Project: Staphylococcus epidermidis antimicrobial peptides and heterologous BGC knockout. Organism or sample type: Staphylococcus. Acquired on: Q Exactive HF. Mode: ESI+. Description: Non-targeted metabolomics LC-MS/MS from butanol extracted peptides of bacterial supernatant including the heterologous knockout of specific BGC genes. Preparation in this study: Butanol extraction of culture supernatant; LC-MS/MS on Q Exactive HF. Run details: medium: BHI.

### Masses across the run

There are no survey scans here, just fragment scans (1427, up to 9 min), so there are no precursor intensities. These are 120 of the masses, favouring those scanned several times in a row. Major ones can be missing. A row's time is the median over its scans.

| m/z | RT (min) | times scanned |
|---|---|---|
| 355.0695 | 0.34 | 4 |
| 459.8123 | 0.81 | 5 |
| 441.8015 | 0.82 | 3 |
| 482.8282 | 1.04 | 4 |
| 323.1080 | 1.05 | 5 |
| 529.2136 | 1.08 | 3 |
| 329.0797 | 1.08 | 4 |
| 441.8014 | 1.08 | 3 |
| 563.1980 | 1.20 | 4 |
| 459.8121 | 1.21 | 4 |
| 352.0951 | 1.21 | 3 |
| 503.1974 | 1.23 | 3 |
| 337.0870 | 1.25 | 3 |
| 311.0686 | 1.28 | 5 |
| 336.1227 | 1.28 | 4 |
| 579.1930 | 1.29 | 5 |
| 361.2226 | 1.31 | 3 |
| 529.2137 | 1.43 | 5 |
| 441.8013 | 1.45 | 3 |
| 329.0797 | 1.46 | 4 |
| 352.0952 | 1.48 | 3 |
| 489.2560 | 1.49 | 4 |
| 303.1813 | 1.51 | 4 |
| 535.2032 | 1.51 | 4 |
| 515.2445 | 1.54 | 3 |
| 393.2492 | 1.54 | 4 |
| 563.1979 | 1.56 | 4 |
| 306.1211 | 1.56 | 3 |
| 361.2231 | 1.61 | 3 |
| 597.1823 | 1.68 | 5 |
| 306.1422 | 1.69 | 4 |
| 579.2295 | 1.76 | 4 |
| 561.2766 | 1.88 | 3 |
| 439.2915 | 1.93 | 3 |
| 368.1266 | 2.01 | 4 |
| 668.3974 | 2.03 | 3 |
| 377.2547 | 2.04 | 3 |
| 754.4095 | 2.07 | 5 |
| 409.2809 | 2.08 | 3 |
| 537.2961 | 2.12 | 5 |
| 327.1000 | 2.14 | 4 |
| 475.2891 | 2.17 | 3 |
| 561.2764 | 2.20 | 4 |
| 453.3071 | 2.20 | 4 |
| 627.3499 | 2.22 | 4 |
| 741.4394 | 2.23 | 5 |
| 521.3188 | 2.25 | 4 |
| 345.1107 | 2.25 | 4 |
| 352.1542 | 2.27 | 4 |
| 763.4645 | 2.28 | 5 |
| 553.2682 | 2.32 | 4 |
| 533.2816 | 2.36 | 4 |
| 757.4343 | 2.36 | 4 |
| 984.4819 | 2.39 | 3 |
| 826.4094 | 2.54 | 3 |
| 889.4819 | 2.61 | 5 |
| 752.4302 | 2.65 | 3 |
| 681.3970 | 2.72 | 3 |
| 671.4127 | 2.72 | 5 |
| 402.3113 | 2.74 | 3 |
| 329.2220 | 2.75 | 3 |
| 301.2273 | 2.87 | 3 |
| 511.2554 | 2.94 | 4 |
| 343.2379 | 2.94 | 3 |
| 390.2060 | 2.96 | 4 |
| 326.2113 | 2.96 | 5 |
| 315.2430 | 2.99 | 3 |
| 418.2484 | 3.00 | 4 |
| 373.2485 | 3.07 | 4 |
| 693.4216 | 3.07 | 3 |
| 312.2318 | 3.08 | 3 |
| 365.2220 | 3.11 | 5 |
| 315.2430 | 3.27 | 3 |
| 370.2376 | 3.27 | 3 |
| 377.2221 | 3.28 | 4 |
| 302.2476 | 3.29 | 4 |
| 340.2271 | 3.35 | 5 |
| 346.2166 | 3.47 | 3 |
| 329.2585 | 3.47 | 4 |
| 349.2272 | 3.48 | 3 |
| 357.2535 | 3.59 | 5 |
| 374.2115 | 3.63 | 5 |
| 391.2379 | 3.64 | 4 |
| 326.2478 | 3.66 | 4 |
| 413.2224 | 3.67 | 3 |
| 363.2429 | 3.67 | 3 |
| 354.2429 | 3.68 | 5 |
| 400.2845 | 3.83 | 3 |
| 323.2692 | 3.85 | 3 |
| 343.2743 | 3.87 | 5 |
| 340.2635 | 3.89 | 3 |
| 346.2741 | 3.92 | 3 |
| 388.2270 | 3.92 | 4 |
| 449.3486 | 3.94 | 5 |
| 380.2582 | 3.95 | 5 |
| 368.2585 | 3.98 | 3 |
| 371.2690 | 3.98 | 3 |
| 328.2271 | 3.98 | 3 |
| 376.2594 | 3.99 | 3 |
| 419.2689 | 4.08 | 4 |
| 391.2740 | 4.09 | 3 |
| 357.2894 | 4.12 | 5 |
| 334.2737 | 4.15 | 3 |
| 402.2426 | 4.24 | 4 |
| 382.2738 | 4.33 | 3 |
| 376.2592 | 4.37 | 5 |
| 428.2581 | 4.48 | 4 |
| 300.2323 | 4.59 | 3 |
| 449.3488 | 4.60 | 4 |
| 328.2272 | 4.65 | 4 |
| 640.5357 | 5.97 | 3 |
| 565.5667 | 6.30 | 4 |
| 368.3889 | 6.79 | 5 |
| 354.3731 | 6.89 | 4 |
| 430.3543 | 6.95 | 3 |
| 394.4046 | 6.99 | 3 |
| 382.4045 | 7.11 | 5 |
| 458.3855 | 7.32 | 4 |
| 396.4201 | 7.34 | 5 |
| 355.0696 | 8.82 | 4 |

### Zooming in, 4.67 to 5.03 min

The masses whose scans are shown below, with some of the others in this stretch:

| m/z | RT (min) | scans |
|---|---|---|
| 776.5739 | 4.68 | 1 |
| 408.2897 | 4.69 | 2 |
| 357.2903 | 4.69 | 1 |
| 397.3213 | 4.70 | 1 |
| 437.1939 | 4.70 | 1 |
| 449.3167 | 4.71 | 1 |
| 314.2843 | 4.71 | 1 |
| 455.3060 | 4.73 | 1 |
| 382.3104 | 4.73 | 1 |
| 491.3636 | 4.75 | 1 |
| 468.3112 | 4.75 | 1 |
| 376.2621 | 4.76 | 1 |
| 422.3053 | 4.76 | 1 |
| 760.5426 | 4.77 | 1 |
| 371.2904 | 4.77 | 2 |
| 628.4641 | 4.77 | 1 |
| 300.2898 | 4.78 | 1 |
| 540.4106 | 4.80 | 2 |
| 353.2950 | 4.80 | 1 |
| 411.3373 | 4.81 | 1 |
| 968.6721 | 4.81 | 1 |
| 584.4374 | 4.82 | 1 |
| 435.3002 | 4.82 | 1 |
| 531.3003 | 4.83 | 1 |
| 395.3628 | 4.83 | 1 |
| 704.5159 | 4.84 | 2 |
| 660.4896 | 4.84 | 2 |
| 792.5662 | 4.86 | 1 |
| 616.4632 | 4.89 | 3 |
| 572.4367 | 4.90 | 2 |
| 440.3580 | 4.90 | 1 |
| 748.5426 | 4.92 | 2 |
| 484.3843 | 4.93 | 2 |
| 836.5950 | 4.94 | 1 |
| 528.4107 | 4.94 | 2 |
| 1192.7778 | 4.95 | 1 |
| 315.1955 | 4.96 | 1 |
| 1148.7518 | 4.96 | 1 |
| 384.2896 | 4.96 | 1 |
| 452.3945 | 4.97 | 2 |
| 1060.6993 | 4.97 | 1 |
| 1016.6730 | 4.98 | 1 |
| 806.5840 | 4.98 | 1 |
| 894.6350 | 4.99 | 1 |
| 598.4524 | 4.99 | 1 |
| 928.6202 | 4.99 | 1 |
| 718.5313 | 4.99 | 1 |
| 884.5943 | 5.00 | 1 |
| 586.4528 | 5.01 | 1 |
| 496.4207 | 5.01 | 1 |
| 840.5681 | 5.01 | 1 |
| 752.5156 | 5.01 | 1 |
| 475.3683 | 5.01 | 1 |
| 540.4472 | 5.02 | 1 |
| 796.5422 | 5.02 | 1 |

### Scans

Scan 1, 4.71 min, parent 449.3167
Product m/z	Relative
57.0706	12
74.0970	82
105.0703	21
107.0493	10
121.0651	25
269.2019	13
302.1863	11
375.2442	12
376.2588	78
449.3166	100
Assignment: Composition C29H41N2O2+; not identified further. Another ion of the same compound would help confirm this.
Annotated peaks:
- 449.3166: C29H41N2O2+ (precursor)
- 375.2442: C25H31N2O+
- 269.2019: C18H25N2+
- 121.0651: C8H9O+
- 107.0493: C7H7O+
- 105.0703: C8H9+
- 74.0970: C4H12N+
- 57.0706: C4H9+

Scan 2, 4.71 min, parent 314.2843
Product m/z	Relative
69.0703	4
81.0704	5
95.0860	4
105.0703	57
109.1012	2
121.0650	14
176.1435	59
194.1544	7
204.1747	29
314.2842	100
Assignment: Best ion formula, uncertain: C22H36N+.
Annotated peaks:
- 314.2842: C22H36N+ (precursor)
- 204.1747: C14H22N+
- 176.1435: C12H18N+
- 109.1012: C8H13+
- 105.0703: C8H9+
- 95.0860: C7H11+
- 81.0704: C6H9+
- 69.0703: C5H9+

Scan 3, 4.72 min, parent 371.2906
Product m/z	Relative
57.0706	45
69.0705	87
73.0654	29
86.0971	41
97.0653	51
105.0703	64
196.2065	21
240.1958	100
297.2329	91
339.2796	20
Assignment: Ion C20H39N2O4+, likely [M+H]+ of C20H38N2O4; structure open.
Annotated peaks:
- 240.1958: C14H26NO2+
- 196.2065: C13H26N+
- 105.0703: C8H9+
- 97.0653: C6H9O+
- 86.0971: C5H12N+
- 73.0654: C4H9O+
- 69.0705: C5H9+
- 57.0706: C4H9+

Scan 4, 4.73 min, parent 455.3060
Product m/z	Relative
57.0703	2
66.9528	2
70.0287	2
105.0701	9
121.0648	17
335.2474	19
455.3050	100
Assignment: Ion C31H39N2O+, likely [M+H]+ of C31H38N2O; structure open.
Ranked candidates for C31H38N2O [M+H]+:
- Ezlopitant, COc1ccc(C(C)C)cc1CNC1C2CCN(CC2)C1C(c1ccccc1)c1ccccc1: 0.45
- none of these: 0.55
Annotated peaks:
- 455.3050: C31H39N2O+ (precursor)
- 121.0648: C8H9O+
- 105.0701: C8H9+
- 70.0287: C3H4NO+
- 57.0703: C4H9+

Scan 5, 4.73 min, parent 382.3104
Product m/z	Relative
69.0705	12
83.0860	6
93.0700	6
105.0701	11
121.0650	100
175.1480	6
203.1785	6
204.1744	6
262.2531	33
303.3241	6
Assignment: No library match. Tentative formulas, best first: C26H40NO+, score 0.75. If C26H40NO+: assigned product ions: 262.2531 C18H32N+, 204.1744 C14H22N+, 175.1480 C13H19+, 121.0650 C8H9O+, 105.0701 C8H9+, 93.0700 C7H9+, 83.0860 C6H11+, 69.0705 C5H9+.

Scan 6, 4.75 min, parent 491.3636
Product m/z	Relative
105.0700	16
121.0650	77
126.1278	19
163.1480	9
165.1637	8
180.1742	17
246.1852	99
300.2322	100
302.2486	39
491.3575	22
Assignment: The ion at 246.1852 would be the monomer if this is a proton-bound dimer. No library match. Tentative formulas, best first: C32H47N2O2+, score 0.74. If C32H47N2O2+: assigned product ions: 302.2486 C20H32NO+, 300.2322 C20H30NO+, 246.1852 C16H24NO+, 180.1742 C12H22N+, 165.1637 C12H21+, 163.1480 C12H19+, 126.1278 C8H16N+, 121.0650 C8H9O+, 105.0700 C8H9+.

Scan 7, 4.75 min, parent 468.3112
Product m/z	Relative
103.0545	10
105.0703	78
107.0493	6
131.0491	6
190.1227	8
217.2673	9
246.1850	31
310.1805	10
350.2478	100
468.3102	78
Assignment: Best ion formula, uncertain: C29H42NO4+.
Annotated peaks:
- 468.3102: C29H42NO4+ (precursor)
- 350.2478: C24H32NO+
- 310.1805: C20H24NO2+
- 246.1850: C16H24NO+
- 190.1227: C12H16NO+
- 131.0491: C9H7O+
- 107.0493: C7H7O+
- 105.0703: C8H9+
- 103.0545: C8H7+

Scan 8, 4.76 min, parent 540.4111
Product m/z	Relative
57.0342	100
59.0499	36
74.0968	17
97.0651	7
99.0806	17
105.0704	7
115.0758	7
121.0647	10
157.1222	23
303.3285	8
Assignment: Ion C27H58NO9+, likely [M+NH4]+ of C27H54O9; structure open.
Ranked candidates for C27H54O9 [M+NH4]+:
- C=CCOCC(C)OCC(C)OCC(C)OCC(C)OCC(C)OCC(C)OCC(C)OCC(C)O (in silico): 0.19
- C=CCOC(C)COC(C)COC(C)COC(C)COC(C)COC(C)COC(C)COC(C)CO (in silico): 0.03
- none of these: 0.78
Annotated peaks:
- 157.1222: C9H17O2+
- 121.0647: C8H9O+
- 115.0758: C6H11O2+
- 105.0704: C8H9+
- 99.0806: C6H11O+
- 97.0651: C6H9O+
- 59.0499: C3H7O+
- 57.0342: C3H5O+

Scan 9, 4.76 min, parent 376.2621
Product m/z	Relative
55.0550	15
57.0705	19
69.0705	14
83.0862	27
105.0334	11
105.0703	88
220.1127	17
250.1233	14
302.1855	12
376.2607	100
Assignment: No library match. No formula scored well. Fragments with one fitting formula: 105.0703 C8H9+, 105.0334 C7H5O+, 83.0862 C6H11+, 69.0705 C5H9+.

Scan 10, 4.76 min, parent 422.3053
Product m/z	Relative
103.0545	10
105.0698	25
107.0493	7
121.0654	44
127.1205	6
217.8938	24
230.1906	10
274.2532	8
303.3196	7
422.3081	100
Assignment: Composition C28H40NO2+; not identified further.
Ranked candidates for C28H39NO2 [M+H]+:
- N-[(3-methoxyphenyl)methyl]icosa-5,8,11,14,17-pentaenamide, CCC=CCC=CCC=CCC=CCC=CCCCC(=O)NCc1cccc(OC)c1: 0.15
- none of these: 0.85
Annotated peaks:
- 422.3081: C28H40NO2+ (precursor)
- 274.2532: C19H32N+
- 230.1906: C16H24N+
- 121.0654: C8H9O+
- 107.0493: C7H7O+
- 105.0698: C8H9+
- 103.0545: C8H7+

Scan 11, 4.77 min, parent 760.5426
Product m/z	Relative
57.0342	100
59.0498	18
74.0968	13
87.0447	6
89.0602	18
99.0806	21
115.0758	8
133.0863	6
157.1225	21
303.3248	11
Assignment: Best ion formula, uncertain: C37H78NO14+.
Annotated peaks:
- 157.1225: C9H17O2+
- 133.0863: C6H13O3+
- 115.0758: C6H11O2+
- 99.0806: C6H11O+
- 89.0602: C4H9O2+
- 87.0447: C4H7O2+
- 59.0498: C3H7O+
- 57.0342: C3H5O+

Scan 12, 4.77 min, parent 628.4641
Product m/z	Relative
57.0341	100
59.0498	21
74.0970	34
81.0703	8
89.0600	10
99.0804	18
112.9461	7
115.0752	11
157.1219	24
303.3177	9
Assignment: Composition C31H66NO11+; not identified further.
Annotated peaks:
- 157.1219: C9H17O2+
- 115.0752: C6H11O2+
- 99.0804: C6H11O+
- 89.0600: C4H9O2+
- 81.0703: C6H9+
- 59.0498: C3H7O+
- 57.0341: C3H5O+

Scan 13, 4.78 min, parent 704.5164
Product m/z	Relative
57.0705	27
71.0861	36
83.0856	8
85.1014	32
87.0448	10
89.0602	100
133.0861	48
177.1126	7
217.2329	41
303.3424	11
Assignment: Tentatively CCCCCCCCCCOCCOCCOCCOCCOCCOCCOCCOCCOCCOCCOCCOCCO or a related isomer (C34H70O13, [M+NH4]+).
Annotated peaks:
- 177.1126: C8H17O4+
- 133.0861: C6H13O3+
- 89.0602: C4H9O2+
- 87.0448: C4H7O2+
- 85.1014: C6H13+
- 83.0856: C6H11+
- 71.0861: C5H11+
- 57.0705: C4H9+

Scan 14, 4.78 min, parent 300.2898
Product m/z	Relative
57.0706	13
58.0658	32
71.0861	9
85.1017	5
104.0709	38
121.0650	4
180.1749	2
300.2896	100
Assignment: Composition C18H38NO2+; not identified further.
Ranked candidates:
- laurcetium, CCCCCCCCCCCC[N+](C)(C)CC(=O)OCC as [M]+: 0.06
- carboxymethyl-dimethyl-tetradecylazanium, CCCCCCCCCCCCCC[N+](C)(C)CC(=O)O as [M+H]+: 0.04
- none of these: 0.90
Annotated peaks:
- 300.2896: C18H38NO2+ (precursor)
- 104.0709: C4H10NO2+
- 85.1017: C6H13+
- 71.0861: C5H11+
- 58.0658: C3H8N+
- 57.0706: C4H9+

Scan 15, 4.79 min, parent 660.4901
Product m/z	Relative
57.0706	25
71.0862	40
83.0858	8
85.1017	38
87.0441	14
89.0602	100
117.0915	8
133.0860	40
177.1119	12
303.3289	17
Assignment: Tentatively CCCCCCCCCCOCCOCCOCCOCCOCCOCCOCCOCCOCCOCCOCCO or a related isomer (C32H66O12, [M+NH4]+).
Annotated peaks:
- 177.1119: C8H17O4+
- 133.0860: C6H13O3+
- 117.0915: C6H13O2+
- 89.0602: C4H9O2+
- 87.0441: C4H7O2+
- 85.1017: C6H13+
- 83.0858: C6H11+
- 71.0862: C5H11+
- 57.0706: C4H9+

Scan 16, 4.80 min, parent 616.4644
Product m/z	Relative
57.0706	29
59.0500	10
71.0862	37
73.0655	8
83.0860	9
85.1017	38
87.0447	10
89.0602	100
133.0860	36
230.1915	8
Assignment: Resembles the [M+NH4]+ spectrum of Polidocanol (CCCCCCCCCCCCOCCOCCOCCOCCOCCOCCOCCOCCOCCO, m/z 600.4681); the precursor differs by +O. Formula C30H62O11, [M+NH4]+. Reads as an extra oxygen (hydroxylated or oxidized form). The link is tentative.
Annotated peaks:
- 133.0860: C6H13O3+
- 89.0602: C4H9O2+
- 87.0447: C4H7O2+
- 85.1017: C6H13+
- 83.0860: C6H11+
- 73.0655: C4H9O+
- 71.0862: C5H11+
- 59.0500: C3H7O+
- 57.0706: C4H9+

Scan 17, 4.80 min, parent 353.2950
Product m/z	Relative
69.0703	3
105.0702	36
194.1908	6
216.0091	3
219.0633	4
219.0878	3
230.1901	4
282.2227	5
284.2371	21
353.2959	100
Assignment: Best ion formula, uncertain: C24H37N2+.
Annotated peaks:
- 353.2959: C24H37N2+ (precursor)
- 284.2371: C20H30N+
- 282.2227: C20H28N+
- 230.1901: C16H24N+
- 194.1908: C13H24N+
- 105.0702: C8H9+
- 69.0703: C5H9+

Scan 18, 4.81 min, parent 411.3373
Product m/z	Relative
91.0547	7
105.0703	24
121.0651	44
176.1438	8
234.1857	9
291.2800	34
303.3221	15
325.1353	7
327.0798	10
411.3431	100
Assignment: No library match. Tentative formulas, best first: C27H43N2O+, score 0.69. Top candidate: [M+H]+ of C27H42N2O. If C27H43N2O+: fragments: 291.2800 C19H35N2+, 234.1857 C15H24NO+, 176.1438 C12H18N+, 121.0651 C8H9O+, 105.0703 C8H9+, 91.0547 C7H7+.

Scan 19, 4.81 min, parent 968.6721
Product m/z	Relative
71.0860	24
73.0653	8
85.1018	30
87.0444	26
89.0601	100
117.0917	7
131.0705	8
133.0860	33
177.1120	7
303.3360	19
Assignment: Ion C46H98NO19+, likely [M+NH4]+ of C46H94O19; structure open.
Annotated peaks:
- 177.1120: C8H17O4+
- 133.0860: C6H13O3+
- 131.0705: C6H11O3+
- 117.0917: C6H13O2+
- 89.0601: C4H9O2+
- 87.0444: C4H7O2+
- 85.1018: C6H13+
- 73.0653: C4H9O+
- 71.0860: C5H11+

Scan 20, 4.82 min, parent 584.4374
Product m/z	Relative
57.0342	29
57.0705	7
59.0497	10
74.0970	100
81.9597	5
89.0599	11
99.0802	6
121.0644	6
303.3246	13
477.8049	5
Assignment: Best ion formula, uncertain: C29H62NO10+. This spectrum alone may not be enough to confirm it.
Annotated peaks:
- 121.0644: C8H9O+
- 99.0802: C6H11O+
- 89.0599: C4H9O2+
- 59.0497: C3H7O+
- 57.0705: C4H9+
- 57.0342: C3H5O+

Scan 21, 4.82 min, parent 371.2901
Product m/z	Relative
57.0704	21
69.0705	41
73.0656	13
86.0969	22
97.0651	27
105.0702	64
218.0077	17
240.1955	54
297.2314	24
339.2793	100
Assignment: Ion C20H39N2O4+, likely [M+H]+ of C20H38N2O4; structure open.
Annotated peaks:
- 240.1955: C14H26NO2+
- 105.0702: C8H9+
- 97.0651: C6H9O+
- 86.0969: C5H12N+
- 73.0656: C4H9O+
- 69.0705: C5H9+
- 57.0704: C4H9+

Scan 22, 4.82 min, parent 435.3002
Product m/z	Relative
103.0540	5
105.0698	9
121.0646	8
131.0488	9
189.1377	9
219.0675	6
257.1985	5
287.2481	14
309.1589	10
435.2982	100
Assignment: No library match. No formula scored well. Fragments with one fitting formula: 105.0698 C8H9+, 103.0540 C8H7+.

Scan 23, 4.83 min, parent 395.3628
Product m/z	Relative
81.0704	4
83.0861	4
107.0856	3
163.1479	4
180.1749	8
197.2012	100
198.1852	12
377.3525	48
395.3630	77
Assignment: Best ion formula, uncertain: C24H47N2O2+.
Annotated peaks:
- 395.3630: C24H47N2O2+ (precursor)
- 377.3525: C24H45N2O+
- 198.1852: C12H24NO+
- 197.2012: C12H25N2+
- 180.1749: C12H22N+
- 163.1479: C12H19+
- 81.0704: C6H9+

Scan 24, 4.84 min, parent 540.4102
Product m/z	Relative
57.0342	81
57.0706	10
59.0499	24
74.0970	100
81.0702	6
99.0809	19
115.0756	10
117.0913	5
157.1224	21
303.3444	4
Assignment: Composition C27H58NO9+; not identified further. Likely class: Organooxygen compounds. A better scan would help confirm this.
Annotated peaks:
- 157.1224: C9H17O2+
- 117.0913: C6H13O2+
- 115.0756: C6H11O2+
- 99.0809: C6H11O+
- 81.0702: C6H9+
- 59.0499: C3H7O+
- 57.0706: C4H9+
- 57.0342: C3H5O+

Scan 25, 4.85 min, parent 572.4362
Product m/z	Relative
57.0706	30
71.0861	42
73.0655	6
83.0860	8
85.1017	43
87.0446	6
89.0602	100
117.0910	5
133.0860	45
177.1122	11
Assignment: Tentatively CCCCCCCCCCOCCOCCOCCOCCOCCOCCOCCOCCOCCO or a related isomer (C28H58O10, [M+NH4]+). Likely class: Organooxygen compounds.
Annotated peaks:
- 177.1122: C8H17O4+
- 133.0860: C6H13O3+
- 117.0910: C6H13O2+
- 89.0602: C4H9O2+
- 87.0446: C4H7O2+
- 85.1017: C6H13+
- 83.0860: C6H11+
- 73.0655: C4H9O+
- 71.0861: C5H11+
- 57.0706: C4H9+

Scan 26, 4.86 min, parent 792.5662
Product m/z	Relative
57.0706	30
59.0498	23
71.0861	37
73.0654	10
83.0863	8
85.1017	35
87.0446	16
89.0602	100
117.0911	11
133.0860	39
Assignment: Tentatively CCCCCCCCCCOCCOCCOCCOCCOCCOCCOCCOCCOCCOCCOCCOCCOCCOCCO or a related isomer (C38H78O15, [M+NH4]+).
Annotated peaks:
- 133.0860: C6H13O3+
- 117.0911: C6H13O2+
- 89.0602: C4H9O2+
- 87.0446: C4H7O2+
- 85.1017: C6H13+
- 83.0863: C6H11+
- 73.0654: C4H9O+
- 71.0861: C5H11+
- 59.0498: C3H7O+
- 57.0706: C4H9+

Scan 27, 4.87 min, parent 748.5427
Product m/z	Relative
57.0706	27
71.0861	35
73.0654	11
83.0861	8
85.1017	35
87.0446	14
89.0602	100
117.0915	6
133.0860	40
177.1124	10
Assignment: Tentatively CCCCCCCCCCOCCOCCOCCOCCOCCOCCOCCOCCOCCOCCOCCOCCOCCO or a related isomer (C36H74O14, [M+NH4]+).
Annotated peaks:
- 177.1124: C8H17O4+
- 133.0860: C6H13O3+
- 117.0915: C6H13O2+
- 89.0602: C4H9O2+
- 87.0446: C4H7O2+
- 85.1017: C6H13+
- 83.0861: C6H11+
- 73.0654: C4H9O+
- 71.0861: C5H11+
- 57.0706: C4H9+

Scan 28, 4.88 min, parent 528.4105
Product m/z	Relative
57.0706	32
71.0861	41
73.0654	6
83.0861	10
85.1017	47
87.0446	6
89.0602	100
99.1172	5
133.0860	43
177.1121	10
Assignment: [M+NH4]+ of C26H54O9; probably CCCCCCCCCCOCCOCCOCCOCCOCCOCCOCCOCCO or a near isomer.
Annotated peaks:
- 177.1121: C8H17O4+
- 133.0860: C6H13O3+
- 99.1172: C7H15+
- 89.0602: C4H9O2+
- 87.0446: C4H7O2+
- 85.1017: C6H13+
- 83.0861: C6H11+
- 73.0654: C4H9O+
- 71.0861: C5H11+
- 57.0706: C4H9+

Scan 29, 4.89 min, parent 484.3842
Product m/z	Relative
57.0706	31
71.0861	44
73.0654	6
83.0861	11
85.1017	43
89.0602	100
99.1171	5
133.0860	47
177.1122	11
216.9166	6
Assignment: Tentatively CCCCCCCCCCOCCOCCOCCOCCOCCOCCOCCO or a related isomer (C24H50O8, [M+NH4]+).
Annotated peaks:
- 177.1122: C8H17O4+
- 133.0860: C6H13O3+
- 99.1171: C7H15+
- 89.0602: C4H9O2+
- 85.1017: C6H13+
- 83.0861: C6H11+
- 73.0654: C4H9O+
- 71.0861: C5H11+
- 57.0706: C4H9+

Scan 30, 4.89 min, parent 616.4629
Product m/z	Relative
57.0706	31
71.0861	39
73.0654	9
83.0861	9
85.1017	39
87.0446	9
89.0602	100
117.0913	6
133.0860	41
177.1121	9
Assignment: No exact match. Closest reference: Polidocanol, CCCCCCCCCCCCOCCOCCOCCOCCOCCOCCOCCOCCOCCO ([M+NH4]+ 600.4681), shifted by +15.9949 (+O). That gives C30H62O11 ([M+NH4]+). Likely change: an extra oxygen (hydroxylated or oxidized form). Treat the relationship as a lead only.
Annotated peaks:
- 177.1121: C8H17O4+
- 133.0860: C6H13O3+
- 117.0913: C6H13O2+
- 89.0602: C4H9O2+
- 87.0446: C4H7O2+
- 85.1017: C6H13+
- 83.0861: C6H11+
- 73.0654: C4H9O+
- 71.0861: C5H11+
- 57.0706: C4H9+

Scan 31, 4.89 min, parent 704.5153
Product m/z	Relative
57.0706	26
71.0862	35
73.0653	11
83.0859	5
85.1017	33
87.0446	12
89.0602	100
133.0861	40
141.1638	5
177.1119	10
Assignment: Tentatively CCCCCCCCCCOCCOCCOCCOCCOCCOCCOCCOCCOCCOCCOCCOCCO or a related isomer (C34H70O13, [M+NH4]+).
Annotated peaks:
- 177.1119: C8H17O4+
- 141.1638: C10H21+
- 133.0861: C6H13O3+
- 89.0602: C4H9O2+
- 87.0446: C4H7O2+
- 85.1017: C6H13+
- 83.0859: C6H11+
- 73.0653: C4H9O+
- 71.0862: C5H11+
- 57.0706: C4H9+

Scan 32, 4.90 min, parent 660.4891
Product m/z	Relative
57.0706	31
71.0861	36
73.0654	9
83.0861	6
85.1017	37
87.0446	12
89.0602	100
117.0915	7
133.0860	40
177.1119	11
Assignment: Tentatively CCCCCCCCCCOCCOCCOCCOCCOCCOCCOCCOCCOCCOCCOCCO or a related isomer (C32H66O12, [M+NH4]+).
Annotated peaks:
- 177.1119: C8H17O4+
- 133.0860: C6H13O3+
- 117.0915: C6H13O2+
- 89.0602: C4H9O2+
- 87.0446: C4H7O2+
- 85.1017: C6H13+
- 83.0861: C6H11+
- 73.0654: C4H9O+
- 71.0861: C5H11+
- 57.0706: C4H9+

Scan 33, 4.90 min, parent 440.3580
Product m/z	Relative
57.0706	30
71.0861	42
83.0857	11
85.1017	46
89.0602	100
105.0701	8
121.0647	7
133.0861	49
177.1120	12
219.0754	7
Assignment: Tentatively CCCCCCCCCCOCCOCCOCCOCCOCCOCCO or a related isomer (C22H46O7, [M+NH4]+). Likely class: Organooxygen compounds.
Annotated peaks:
- 177.1120: C8H17O4+
- 133.0861: C6H13O3+
- 121.0647: C8H9O+
- 105.0701: C8H9+
- 89.0602: C4H9O2+
- 85.1017: C6H13+
- 83.0857: C6H11+
- 71.0861: C5H11+
- 57.0706: C4H9+

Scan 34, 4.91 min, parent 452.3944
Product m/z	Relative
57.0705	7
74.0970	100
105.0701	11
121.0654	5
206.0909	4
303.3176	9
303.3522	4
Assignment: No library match. No formula scored well. Fragments with one fitting formula: 121.0654 C8H9O+, 105.0701 C8H9+, 74.0970 C4H12N+, 57.0705 C4H9+.

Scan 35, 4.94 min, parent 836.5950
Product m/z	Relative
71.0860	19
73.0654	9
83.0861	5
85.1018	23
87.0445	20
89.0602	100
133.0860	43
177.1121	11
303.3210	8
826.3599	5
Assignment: Ion C40H86NO16+, likely [M+NH4]+ of C40H82O16; structure open.
Ranked candidates for C40H82O16 [M+NH4]+:
- CCCCCCCCCCOCCOCCOCCOCCOCCOCCOCCOCCOCCOCCOCCOCCOCCOCCOCCO: 0.48
- none of these: 0.52
Annotated peaks:
- 177.1121: C8H17O4+
- 133.0860: C6H13O3+
- 89.0602: C4H9O2+
- 87.0445: C4H7O2+
- 85.1018: C6H13+
- 83.0861: C6H11+
- 73.0654: C4H9O+
- 71.0860: C5H11+

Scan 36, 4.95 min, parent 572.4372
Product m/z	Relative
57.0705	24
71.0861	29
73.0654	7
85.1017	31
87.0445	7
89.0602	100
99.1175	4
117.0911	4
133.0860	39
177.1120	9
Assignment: Tentatively CCCCCCCCCCOCCOCCOCCOCCOCCOCCOCCOCCOCCO or a related isomer (C28H58O10, [M+NH4]+). Likely class: Organooxygen compounds.
Annotated peaks:
- 177.1120: C8H17O4+
- 133.0860: C6H13O3+
- 117.0911: C6H13O2+
- 89.0602: C4H9O2+
- 87.0445: C4H7O2+
- 85.1017: C6H13+
- 73.0654: C4H9O+
- 71.0861: C5H11+
- 57.0705: C4H9+

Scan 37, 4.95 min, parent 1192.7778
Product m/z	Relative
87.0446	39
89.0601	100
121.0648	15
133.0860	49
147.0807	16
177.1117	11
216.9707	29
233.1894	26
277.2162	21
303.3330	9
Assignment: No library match. No formula scored well. Fragments with one fitting formula: 133.0860 C6H13O3+, 121.0648 C8H9O+, 89.0601 C4H9O2+, 87.0446 C4H7O2+.

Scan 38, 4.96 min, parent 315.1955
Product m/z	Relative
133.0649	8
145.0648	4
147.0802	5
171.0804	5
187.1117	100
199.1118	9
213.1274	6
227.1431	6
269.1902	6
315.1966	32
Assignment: Tentative: 1,4a-dimethyl-9-oxo-7-propan-2-yl-3,4,10,10a-tetrahydro-2H-phenanthrene-1-carboxylic acid (C20H26O3, [M+H]+), CC(C)c1ccc2c(c1)C(=O)CC1C(C)(C(=O)O)CCCC21C, or a close isomer.
Annotated peaks:
- 315.1966: C20H27O3+ (precursor)
- 269.1902: C19H25O+
- 227.1431: C16H19O+
- 213.1274: C15H17O+
- 199.1118: C14H15O+
- 187.1117: C13H15O+
- 171.0804: C12H11O+
- 147.0802: C10H11O+
- 145.0648: C10H9O+

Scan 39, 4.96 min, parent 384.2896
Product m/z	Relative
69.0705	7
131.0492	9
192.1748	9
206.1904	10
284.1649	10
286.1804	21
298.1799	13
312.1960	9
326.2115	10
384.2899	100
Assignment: Composition C25H38NO2+; not identified further.
Annotated peaks:
- 384.2899: C25H38NO2+ (precursor)
- 326.2115: C21H28NO2+
- 312.1960: C20H26NO2+
- 286.1804: C18H24NO2+
- 284.1649: C18H22NO2+
- 206.1904: C14H24N+
- 192.1748: C13H22N+
- 131.0492: C9H7O+
- 69.0705: C5H9+

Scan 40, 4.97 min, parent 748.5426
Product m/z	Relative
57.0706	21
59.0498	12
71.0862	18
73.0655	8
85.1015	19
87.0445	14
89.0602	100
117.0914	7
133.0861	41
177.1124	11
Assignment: Tentatively CCCCCCCCCCOCCOCCOCCOCCOCCOCCOCCOCCOCCOCCOCCOCCOCCO or a related isomer (C36H74O14, [M+NH4]+).
Annotated peaks:
- 177.1124: C8H17O4+
- 133.0861: C6H13O3+
- 117.0914: C6H13O2+
- 89.0602: C4H9O2+
- 87.0445: C4H7O2+
- 85.1015: C6H13+
- 73.0655: C4H9O+
- 71.0862: C5H11+
- 59.0498: C3H7O+
- 57.0706: C4H9+

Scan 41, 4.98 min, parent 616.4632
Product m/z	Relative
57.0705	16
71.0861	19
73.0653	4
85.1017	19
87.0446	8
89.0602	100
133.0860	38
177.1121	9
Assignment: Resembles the [M+NH4]+ spectrum of Polidocanol (CCCCCCCCCCCCOCCOCCOCCOCCOCCOCCOCCOCCOCCO, m/z 600.4681); the precursor differs by +O. Formula C30H62O11, [M+NH4]+. Reads as an extra oxygen (hydroxylated or oxidized form). The formula is firmer than the structure.
Annotated peaks:
- 177.1121: C8H17O4+
- 133.0860: C6H13O3+
- 89.0602: C4H9O2+
- 87.0446: C4H7O2+
- 85.1017: C6H13+
- 73.0653: C4H9O+
- 71.0861: C5H11+
- 57.0705: C4H9+

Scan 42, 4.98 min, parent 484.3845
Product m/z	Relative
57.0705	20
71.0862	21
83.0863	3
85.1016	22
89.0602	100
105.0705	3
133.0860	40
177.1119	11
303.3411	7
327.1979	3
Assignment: Tentatively CCCCCCCCCCOCCOCCOCCOCCOCCOCCOCCO or a related isomer (C24H50O8, [M+NH4]+). Likely class: Organooxygen compounds.
Annotated peaks:
- 177.1119: C8H17O4+
- 133.0860: C6H13O3+
- 89.0602: C4H9O2+
- 85.1016: C6H13+
- 71.0862: C5H11+
- 57.0705: C4H9+

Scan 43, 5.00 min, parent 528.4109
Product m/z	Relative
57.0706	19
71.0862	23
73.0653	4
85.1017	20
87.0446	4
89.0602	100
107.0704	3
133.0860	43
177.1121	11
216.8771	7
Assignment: [M+NH4]+ of C26H54O9; probably CCCCCCCCCCOCCOCCOCCOCCOCCOCCOCCOCCO or a near isomer. Likely class: Organooxygen compounds.
Annotated peaks:
- 177.1121: C8H17O4+
- 133.0860: C6H13O3+
- 89.0602: C4H9O2+
- 85.1017: C6H13+
- 73.0653: C4H9O+
- 71.0862: C5H11+
- 57.0706: C4H9+

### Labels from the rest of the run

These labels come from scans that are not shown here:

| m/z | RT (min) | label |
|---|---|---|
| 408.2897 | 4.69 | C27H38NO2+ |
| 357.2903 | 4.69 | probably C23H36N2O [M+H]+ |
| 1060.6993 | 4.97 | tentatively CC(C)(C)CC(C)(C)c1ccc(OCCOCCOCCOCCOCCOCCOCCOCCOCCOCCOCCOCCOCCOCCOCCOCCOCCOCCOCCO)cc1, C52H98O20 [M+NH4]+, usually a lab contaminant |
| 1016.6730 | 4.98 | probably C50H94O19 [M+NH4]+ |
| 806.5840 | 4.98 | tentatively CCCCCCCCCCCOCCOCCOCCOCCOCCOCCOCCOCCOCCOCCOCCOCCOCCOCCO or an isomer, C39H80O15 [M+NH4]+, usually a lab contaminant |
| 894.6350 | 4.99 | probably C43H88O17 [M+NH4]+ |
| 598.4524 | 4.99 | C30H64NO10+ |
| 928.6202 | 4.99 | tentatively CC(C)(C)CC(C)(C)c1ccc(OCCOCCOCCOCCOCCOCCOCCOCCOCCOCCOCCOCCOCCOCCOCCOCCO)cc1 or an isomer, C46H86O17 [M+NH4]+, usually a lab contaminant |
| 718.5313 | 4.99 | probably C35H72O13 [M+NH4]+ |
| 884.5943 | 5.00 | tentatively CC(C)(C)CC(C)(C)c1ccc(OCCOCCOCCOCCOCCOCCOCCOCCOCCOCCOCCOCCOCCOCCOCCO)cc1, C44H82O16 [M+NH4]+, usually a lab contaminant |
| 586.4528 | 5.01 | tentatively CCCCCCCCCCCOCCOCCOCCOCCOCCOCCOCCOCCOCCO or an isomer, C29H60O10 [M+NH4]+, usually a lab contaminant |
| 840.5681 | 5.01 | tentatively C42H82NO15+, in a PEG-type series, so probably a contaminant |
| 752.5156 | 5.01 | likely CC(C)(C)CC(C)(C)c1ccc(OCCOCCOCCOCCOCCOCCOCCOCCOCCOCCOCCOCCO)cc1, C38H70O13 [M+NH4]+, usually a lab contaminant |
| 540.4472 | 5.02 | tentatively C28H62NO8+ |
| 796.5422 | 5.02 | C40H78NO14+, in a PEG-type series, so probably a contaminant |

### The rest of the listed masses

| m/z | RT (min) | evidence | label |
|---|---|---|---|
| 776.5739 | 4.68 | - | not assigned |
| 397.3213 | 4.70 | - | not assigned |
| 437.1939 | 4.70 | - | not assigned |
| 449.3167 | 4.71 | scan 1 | probably C29H41N2O2+ |
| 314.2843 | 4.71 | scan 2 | tentatively C22H36N+ |
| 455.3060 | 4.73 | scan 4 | probably C31H38N2O [M+H]+ |
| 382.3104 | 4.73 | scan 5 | not assigned |
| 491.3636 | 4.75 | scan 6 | not assigned |
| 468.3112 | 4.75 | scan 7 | tentatively C29H42NO4+ |
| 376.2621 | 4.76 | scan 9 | not assigned |
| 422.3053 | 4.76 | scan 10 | C28H40NO2+ |
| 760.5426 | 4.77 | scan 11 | tentatively C37H78NO14+ |
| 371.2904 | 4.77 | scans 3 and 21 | probably C20H38N2O4 [M+H]+ |
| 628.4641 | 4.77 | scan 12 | C31H66NO11+ |
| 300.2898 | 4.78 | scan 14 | C18H38NO2+ |
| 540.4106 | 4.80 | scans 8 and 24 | probably C27H54O9 [M+NH4]+ |
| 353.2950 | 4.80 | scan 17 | tentatively C24H37N2+ |
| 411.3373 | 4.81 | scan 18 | not assigned |
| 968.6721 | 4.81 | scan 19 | probably C46H94O19 [M+NH4]+ |
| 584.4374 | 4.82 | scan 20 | tentatively C29H62NO10+ |
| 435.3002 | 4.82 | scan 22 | not assigned |
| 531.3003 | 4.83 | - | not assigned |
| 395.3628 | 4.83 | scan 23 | tentatively C24H47N2O2+ |
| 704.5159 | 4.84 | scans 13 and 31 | tentatively CCCCCCCCCCOCCOCCOCCOCCOCCOCCOCCOCCOCCOCCOCCOCCO or an isomer, C34H70O13 [M+NH4]+, usually a lab contaminant |
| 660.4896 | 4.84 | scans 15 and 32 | tentatively CCCCCCCCCCOCCOCCOCCOCCOCCOCCOCCOCCOCCOCCOCCO or an isomer, C32H66O12 [M+NH4]+, usually a lab contaminant |
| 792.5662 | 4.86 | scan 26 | tentatively CCCCCCCCCCOCCOCCOCCOCCOCCOCCOCCOCCOCCOCCOCCOCCOCCOCCO or an isomer, C38H78O15 [M+NH4]+, usually a lab contaminant |
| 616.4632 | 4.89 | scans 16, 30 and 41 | probably C30H62O11 [M+NH4]+, in a PEG-type series, so probably a contaminant |
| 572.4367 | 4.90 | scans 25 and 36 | tentatively CCCCCCCCCCOCCOCCOCCOCCOCCOCCOCCOCCOCCO or an isomer, C28H58O10 [M+NH4]+, usually a lab contaminant |
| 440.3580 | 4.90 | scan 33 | tentatively CCCCCCCCCCOCCOCCOCCOCCOCCOCCO or an isomer, C22H46O7 [M+NH4]+, usually a lab contaminant |
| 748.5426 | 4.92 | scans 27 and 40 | tentatively CCCCCCCCCCOCCOCCOCCOCCOCCOCCOCCOCCOCCOCCOCCOCCOCCO or an isomer, C36H74O14 [M+NH4]+, usually a lab contaminant |
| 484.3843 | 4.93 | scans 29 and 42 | tentatively CCCCCCCCCCOCCOCCOCCOCCOCCOCCOCCO or an isomer, C24H50O8 [M+NH4]+, usually a lab contaminant |
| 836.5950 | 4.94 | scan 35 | probably C40H82O16 [M+NH4]+, in a PEG-type series, so probably a contaminant |
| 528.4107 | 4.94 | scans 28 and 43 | likely CCCCCCCCCCOCCOCCOCCOCCOCCOCCOCCOCCO or an isomer, C26H54O9 [M+NH4]+, usually a lab contaminant |
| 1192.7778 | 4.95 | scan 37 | not assigned |
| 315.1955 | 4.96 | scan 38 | tentatively 1,4a-dimethyl-9-oxo-7-propan-2-yl-3,4,10,10a-tetrahydro-2H-phenanthrene-1-carboxylic acid or an isomer, C20H26O3 [M+H]+ |
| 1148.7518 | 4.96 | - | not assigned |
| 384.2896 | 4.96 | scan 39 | C25H38NO2+ |
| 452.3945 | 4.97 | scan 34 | not assigned |
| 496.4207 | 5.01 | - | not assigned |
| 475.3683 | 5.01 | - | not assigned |